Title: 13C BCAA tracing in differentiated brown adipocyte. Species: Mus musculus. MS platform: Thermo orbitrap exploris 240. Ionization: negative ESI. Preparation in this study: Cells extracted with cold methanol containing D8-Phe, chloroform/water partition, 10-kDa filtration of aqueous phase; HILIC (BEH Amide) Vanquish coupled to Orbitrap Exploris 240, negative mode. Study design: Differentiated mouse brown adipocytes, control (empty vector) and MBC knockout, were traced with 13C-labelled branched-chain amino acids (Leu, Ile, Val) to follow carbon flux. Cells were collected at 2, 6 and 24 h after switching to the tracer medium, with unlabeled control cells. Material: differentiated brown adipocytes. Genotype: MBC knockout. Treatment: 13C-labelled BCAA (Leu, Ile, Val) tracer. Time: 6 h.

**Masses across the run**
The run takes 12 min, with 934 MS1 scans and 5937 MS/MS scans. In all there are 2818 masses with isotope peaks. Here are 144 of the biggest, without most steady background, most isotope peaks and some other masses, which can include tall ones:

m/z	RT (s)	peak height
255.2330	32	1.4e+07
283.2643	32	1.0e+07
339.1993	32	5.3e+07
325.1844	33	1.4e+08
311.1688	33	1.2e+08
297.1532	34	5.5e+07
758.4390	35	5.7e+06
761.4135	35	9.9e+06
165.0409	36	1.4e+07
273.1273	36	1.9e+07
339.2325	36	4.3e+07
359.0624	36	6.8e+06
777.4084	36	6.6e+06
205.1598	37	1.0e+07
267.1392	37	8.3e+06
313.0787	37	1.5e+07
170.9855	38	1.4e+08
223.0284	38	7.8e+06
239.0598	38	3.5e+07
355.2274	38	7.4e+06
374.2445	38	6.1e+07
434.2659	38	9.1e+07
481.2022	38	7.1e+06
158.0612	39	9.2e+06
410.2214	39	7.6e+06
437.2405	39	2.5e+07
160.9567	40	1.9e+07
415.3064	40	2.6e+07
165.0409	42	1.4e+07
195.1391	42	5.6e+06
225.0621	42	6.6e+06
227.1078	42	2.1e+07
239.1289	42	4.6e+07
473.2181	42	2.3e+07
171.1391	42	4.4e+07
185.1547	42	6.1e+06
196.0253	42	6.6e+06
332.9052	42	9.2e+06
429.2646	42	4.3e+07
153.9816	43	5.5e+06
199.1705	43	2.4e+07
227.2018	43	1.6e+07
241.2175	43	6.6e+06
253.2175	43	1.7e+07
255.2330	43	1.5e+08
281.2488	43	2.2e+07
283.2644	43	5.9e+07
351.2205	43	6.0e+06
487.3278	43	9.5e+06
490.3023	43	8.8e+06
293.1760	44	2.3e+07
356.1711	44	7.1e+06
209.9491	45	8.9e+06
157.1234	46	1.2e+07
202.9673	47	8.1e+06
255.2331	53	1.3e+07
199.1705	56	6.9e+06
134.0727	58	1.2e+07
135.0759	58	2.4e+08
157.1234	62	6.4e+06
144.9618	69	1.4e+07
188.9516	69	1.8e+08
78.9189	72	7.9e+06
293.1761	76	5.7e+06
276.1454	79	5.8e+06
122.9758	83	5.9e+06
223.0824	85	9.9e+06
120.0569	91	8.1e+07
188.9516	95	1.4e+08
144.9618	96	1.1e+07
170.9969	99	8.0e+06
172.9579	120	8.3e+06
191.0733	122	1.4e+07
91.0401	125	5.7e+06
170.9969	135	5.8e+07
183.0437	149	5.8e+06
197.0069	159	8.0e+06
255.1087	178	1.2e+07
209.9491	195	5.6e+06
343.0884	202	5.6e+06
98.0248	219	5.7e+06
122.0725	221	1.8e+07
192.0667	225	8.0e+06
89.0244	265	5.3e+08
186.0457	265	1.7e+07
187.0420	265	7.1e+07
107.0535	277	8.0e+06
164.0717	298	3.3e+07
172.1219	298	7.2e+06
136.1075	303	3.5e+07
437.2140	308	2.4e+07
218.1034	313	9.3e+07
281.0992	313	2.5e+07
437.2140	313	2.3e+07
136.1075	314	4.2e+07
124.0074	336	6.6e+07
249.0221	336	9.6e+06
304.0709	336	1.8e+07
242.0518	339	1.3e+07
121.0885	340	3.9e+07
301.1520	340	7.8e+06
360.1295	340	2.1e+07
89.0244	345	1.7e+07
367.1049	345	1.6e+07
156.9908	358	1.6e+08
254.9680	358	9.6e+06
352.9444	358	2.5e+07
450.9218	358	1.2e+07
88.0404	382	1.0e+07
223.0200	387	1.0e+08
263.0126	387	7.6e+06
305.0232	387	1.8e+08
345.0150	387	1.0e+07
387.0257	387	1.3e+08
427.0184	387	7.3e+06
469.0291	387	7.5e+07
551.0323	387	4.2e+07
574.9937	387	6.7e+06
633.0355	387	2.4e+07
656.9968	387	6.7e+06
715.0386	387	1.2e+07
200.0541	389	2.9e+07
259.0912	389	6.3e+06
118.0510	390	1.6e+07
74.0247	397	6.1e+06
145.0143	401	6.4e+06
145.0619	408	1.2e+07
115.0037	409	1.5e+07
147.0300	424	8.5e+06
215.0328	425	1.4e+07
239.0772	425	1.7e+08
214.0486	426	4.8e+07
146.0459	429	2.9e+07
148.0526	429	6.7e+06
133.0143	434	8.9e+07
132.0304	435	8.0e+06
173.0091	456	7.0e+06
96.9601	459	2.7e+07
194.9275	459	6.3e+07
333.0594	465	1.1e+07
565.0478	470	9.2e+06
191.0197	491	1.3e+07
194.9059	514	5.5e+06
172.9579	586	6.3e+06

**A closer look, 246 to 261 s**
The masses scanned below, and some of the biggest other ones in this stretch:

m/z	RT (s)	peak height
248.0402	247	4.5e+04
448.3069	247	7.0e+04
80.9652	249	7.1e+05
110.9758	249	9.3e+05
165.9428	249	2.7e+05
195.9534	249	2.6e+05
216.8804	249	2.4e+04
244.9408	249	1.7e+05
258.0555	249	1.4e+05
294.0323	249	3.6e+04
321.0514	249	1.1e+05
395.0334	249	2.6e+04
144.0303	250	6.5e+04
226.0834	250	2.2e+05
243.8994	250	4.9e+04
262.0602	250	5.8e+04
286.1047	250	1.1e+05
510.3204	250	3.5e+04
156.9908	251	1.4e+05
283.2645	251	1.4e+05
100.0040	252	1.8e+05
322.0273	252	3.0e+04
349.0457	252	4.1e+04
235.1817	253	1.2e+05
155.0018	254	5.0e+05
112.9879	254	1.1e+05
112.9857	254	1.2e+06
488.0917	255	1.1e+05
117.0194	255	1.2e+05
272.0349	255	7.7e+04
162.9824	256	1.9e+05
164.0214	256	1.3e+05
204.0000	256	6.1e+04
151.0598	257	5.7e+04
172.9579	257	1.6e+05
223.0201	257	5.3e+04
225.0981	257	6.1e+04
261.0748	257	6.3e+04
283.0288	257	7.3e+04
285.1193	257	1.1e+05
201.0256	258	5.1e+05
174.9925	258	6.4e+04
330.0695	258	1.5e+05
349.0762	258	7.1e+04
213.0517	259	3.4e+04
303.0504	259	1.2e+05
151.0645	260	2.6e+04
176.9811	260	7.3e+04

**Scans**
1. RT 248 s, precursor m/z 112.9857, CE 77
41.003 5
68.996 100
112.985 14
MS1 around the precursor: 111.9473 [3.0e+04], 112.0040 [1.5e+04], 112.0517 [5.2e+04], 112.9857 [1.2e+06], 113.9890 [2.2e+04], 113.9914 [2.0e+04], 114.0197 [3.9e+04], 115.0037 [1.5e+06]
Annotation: [M-H]- of C2HF3O2, probably Trifluoroacetic acid, O=C(O)C(F)(F)F.
Possible structures for C2HF3O2 [M-H]- (probability):
  Trifluoroacetic acid, O=C(O)C(F)(F)F (82%)
  something else (18%)
Peaks:
  112.985 precursor
  68.996 CF3- (loss of CO2)

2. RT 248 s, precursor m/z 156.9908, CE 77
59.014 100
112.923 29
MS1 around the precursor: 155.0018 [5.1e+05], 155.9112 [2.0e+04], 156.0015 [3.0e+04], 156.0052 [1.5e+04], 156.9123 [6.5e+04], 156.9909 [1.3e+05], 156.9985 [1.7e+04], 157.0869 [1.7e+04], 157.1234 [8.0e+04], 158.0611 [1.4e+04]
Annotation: Mass differences fit H3PO4 to 59.014. Fragments with one fitting formula: 59.014 C2H3O2-. The spectrum may be mixed.

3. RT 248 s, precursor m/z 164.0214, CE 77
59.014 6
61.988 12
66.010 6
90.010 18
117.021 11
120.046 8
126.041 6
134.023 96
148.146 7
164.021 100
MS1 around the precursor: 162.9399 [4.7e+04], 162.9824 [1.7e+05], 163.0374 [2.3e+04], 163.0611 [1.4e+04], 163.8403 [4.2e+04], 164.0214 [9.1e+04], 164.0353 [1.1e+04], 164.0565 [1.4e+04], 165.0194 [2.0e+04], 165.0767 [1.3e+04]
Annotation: The ion is C5H2N5O2-.

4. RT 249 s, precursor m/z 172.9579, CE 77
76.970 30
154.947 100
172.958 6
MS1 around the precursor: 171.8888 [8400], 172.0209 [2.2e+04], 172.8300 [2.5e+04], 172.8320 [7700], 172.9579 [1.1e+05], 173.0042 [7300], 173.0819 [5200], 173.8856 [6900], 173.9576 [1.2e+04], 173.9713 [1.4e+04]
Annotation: Likely inorganic or metal-containing ion.

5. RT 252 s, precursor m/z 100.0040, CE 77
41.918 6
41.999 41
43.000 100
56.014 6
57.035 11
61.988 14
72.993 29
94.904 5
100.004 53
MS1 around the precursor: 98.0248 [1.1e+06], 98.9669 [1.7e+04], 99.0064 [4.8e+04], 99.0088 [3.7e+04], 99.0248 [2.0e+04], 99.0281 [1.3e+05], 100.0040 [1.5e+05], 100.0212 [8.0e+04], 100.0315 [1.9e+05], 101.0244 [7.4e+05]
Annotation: The ion is C3H2NO3-. The spectrum may be mixed.

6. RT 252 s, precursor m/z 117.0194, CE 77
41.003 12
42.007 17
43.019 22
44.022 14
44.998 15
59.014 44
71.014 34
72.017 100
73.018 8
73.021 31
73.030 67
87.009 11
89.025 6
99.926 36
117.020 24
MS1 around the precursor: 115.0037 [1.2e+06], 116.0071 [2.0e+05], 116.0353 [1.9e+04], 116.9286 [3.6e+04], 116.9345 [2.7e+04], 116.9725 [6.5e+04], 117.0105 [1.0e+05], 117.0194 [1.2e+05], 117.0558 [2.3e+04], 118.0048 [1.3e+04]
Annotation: The ion is C4H5O4-. The spectrum may be mixed.
Peaks:
  117.020 precursor
  89.025 C3H5O3- (loss of CO)
  87.009 C3H3O3- (loss of CH2O)
  73.030 C3H5O2- (loss of CO2)
  71.014 C3H3O2- (loss of CH2O2)
  59.014 C2H3O2- (loss of C2H2O2)
  44.998 CHO2- (loss of C3H4O2)
  43.019 C2H3O- (loss of C2H2O3)
  41.003 C2HO- (loss of C2H4O3)

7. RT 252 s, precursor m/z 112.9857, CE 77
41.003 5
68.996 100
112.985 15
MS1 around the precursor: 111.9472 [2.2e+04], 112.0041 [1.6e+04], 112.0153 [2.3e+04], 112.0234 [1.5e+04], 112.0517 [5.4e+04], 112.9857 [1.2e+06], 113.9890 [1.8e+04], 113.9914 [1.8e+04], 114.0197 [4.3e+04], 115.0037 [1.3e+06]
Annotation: [M-H]- of C2HF3O2, probably Trifluoroacetic acid, O=C(O)C(F)(F)F. Class: Carboxylic acids and derivatives.
Possible structures for C2HF3O2 [M-H]- (probability):
  Trifluoroacetic acid, O=C(O)C(F)(F)F (82%)
  something else (18%)
Peaks:
  112.985 precursor
  68.996 CF3- (loss of CO2)

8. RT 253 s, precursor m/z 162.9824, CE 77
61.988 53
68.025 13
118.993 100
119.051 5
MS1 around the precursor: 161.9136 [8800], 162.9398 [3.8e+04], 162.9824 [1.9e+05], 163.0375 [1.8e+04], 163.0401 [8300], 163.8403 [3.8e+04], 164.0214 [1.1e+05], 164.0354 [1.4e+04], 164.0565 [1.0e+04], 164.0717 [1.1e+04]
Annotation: Tentative composition C3F5O2-.
Peaks:
  118.993 C2F5- (loss of CO2)

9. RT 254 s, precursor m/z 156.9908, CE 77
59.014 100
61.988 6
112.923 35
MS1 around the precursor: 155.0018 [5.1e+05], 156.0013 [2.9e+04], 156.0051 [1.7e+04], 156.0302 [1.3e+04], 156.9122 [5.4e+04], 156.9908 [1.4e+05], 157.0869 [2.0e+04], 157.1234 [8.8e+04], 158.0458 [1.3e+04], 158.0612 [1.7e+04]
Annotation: Mass differences fit H3PO4 to 59.014. Fragments with one fitting formula: 59.014 C2H3O2-. The spectrum may be mixed.

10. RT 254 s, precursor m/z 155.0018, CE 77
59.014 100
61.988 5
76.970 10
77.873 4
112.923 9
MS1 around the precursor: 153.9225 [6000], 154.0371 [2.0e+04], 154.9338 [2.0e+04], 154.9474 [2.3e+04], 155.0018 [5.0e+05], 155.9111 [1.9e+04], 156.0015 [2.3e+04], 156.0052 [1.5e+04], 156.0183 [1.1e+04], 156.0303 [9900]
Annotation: Tentative composition C3H7O5S-. This scan alone may not settle the call.
Peaks:
  76.970 CHO2S- (loss of C2H6O3)
  59.014 C2H3O2- (loss of CH4O3S)

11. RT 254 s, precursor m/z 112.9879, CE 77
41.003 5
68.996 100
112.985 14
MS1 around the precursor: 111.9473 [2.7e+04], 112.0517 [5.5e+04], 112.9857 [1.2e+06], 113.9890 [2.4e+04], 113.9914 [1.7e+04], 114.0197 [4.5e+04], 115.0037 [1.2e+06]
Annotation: Likely formula C4H2O4 ([M-H]-, ion C4HO4-).

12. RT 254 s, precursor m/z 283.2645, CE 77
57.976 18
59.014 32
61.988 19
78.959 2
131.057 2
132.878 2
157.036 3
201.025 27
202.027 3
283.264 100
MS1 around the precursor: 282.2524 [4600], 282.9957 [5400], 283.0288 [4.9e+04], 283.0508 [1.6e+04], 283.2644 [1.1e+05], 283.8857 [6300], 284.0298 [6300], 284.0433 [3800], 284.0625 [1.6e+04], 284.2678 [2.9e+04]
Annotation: Tentative composition C18H35O2-.

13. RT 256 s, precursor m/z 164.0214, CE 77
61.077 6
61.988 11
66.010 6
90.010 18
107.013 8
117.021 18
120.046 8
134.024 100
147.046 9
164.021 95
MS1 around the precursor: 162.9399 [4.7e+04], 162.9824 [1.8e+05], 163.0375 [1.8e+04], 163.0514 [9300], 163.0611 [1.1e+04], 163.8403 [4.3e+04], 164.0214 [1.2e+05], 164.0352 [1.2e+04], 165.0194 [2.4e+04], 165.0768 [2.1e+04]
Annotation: The ion is C5H2N5O2-.

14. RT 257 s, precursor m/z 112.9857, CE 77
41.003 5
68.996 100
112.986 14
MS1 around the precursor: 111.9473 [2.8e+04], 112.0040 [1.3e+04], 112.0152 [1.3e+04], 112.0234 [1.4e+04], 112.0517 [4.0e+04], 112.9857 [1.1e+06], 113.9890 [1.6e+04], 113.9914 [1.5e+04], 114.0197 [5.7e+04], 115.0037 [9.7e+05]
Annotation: [M-H]- of C2HF3O2, probably Trifluoroacetic acid, O=C(O)C(F)(F)F. Class: Carboxylic acids and derivatives.
Possible structures for C2HF3O2 [M-H]- (probability):
  Trifluoroacetic acid, O=C(O)C(F)(F)F (82%)
  something else (18%)
Peaks:
  112.986 precursor
  68.996 CF3- (loss of CO2)

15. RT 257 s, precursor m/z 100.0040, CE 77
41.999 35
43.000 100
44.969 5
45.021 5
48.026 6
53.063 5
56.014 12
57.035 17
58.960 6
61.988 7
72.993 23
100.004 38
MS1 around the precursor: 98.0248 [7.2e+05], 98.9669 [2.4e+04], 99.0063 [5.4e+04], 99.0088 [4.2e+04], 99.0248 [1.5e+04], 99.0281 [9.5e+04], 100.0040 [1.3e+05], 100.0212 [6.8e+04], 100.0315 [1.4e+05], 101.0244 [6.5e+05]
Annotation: Likely formula C3H3NO3 ([M-H]-, ion C3H2NO3-). The spectrum may be mixed.

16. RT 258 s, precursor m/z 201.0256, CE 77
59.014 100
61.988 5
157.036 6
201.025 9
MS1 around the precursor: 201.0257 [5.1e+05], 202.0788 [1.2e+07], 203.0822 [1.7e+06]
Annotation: Tentative formulas, best first: C5H13O4S2- 0.09.

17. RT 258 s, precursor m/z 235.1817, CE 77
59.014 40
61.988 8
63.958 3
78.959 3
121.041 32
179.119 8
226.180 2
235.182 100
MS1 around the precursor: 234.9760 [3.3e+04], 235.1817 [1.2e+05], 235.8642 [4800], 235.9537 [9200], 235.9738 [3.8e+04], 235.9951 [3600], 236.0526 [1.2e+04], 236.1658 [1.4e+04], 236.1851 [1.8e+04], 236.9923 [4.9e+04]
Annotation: Mass differences fit C4H8 to 179.119.

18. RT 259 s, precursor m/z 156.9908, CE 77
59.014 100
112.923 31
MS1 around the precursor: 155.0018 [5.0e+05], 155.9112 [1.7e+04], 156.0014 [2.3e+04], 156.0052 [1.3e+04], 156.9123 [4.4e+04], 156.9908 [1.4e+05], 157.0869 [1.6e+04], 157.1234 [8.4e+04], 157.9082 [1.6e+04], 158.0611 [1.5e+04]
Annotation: Mass differences fit H3PO4 to 59.014. Fragments with one fitting formula: 59.014 C2H3O2-. The spectrum may be mixed.

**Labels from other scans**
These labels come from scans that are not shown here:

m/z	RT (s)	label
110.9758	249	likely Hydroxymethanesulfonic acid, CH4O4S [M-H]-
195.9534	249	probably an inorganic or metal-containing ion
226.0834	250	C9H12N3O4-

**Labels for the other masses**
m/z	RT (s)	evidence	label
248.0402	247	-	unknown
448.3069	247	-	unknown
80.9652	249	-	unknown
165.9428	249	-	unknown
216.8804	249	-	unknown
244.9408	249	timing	probably [2M+Na-2H]- of the molecule that gives 110.9758 (likely Hydroxymethanesulfonic acid)
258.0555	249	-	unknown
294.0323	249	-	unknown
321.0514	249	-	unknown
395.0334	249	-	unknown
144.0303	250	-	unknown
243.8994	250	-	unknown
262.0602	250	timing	probably [M+Cl]- of the molecule that gives 226.0834 (C9H13N3O4)
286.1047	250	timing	probably [M+CH3COO]- of the molecule that gives 226.0834 (C9H13N3O4)
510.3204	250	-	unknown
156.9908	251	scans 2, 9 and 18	unknown
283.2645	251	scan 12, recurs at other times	tentatively C18H35O2- (perhaps background, or a peak's tail)
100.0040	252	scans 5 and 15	probably C3H3NO3 [M-H]- (the spectrum may be mixed)
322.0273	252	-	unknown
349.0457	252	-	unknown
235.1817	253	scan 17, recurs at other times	unknown (perhaps background, or a peak's tail)
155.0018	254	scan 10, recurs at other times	tentatively C3H7O5S- (perhaps background, or a peak's tail)
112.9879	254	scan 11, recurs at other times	probably C4H2O4 [M-H]- (perhaps background, or a peak's tail)
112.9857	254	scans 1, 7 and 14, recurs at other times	likely Trifluoroacetic acid, C2HF3O2 [M-H]-, usually a lab contaminant (perhaps background, or a peak's tail)
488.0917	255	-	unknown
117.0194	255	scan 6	C4H5O4- (the spectrum may be mixed)
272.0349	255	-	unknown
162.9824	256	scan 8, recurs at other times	tentatively C3F5O2- (perhaps background, or a peak's tail)
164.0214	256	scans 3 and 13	probably C5H2N5O2-
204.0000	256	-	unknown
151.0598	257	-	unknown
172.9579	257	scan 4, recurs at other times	probably an inorganic or metal-containing ion (perhaps background, or a peak's tail)
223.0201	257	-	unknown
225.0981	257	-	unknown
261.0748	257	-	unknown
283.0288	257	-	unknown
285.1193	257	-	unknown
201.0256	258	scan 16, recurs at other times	unknown (perhaps background, or a peak's tail)
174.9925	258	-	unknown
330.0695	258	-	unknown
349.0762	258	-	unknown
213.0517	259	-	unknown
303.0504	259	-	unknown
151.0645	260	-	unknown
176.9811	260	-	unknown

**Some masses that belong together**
- At 249 s, 2 masses probably come from one molecule, likely Hydroxymethanesulfonic acid (CH4O4S): 110.9758 [M-H]- and 244.9408 [2M+Na-2H]-.
- At 250 s, 3 masses probably come from one molecule, C9H13N3O4: 226.0834 [M-H]-, 286.1047 [M+CH3COO]- and 262.0602 [M+Cl]-.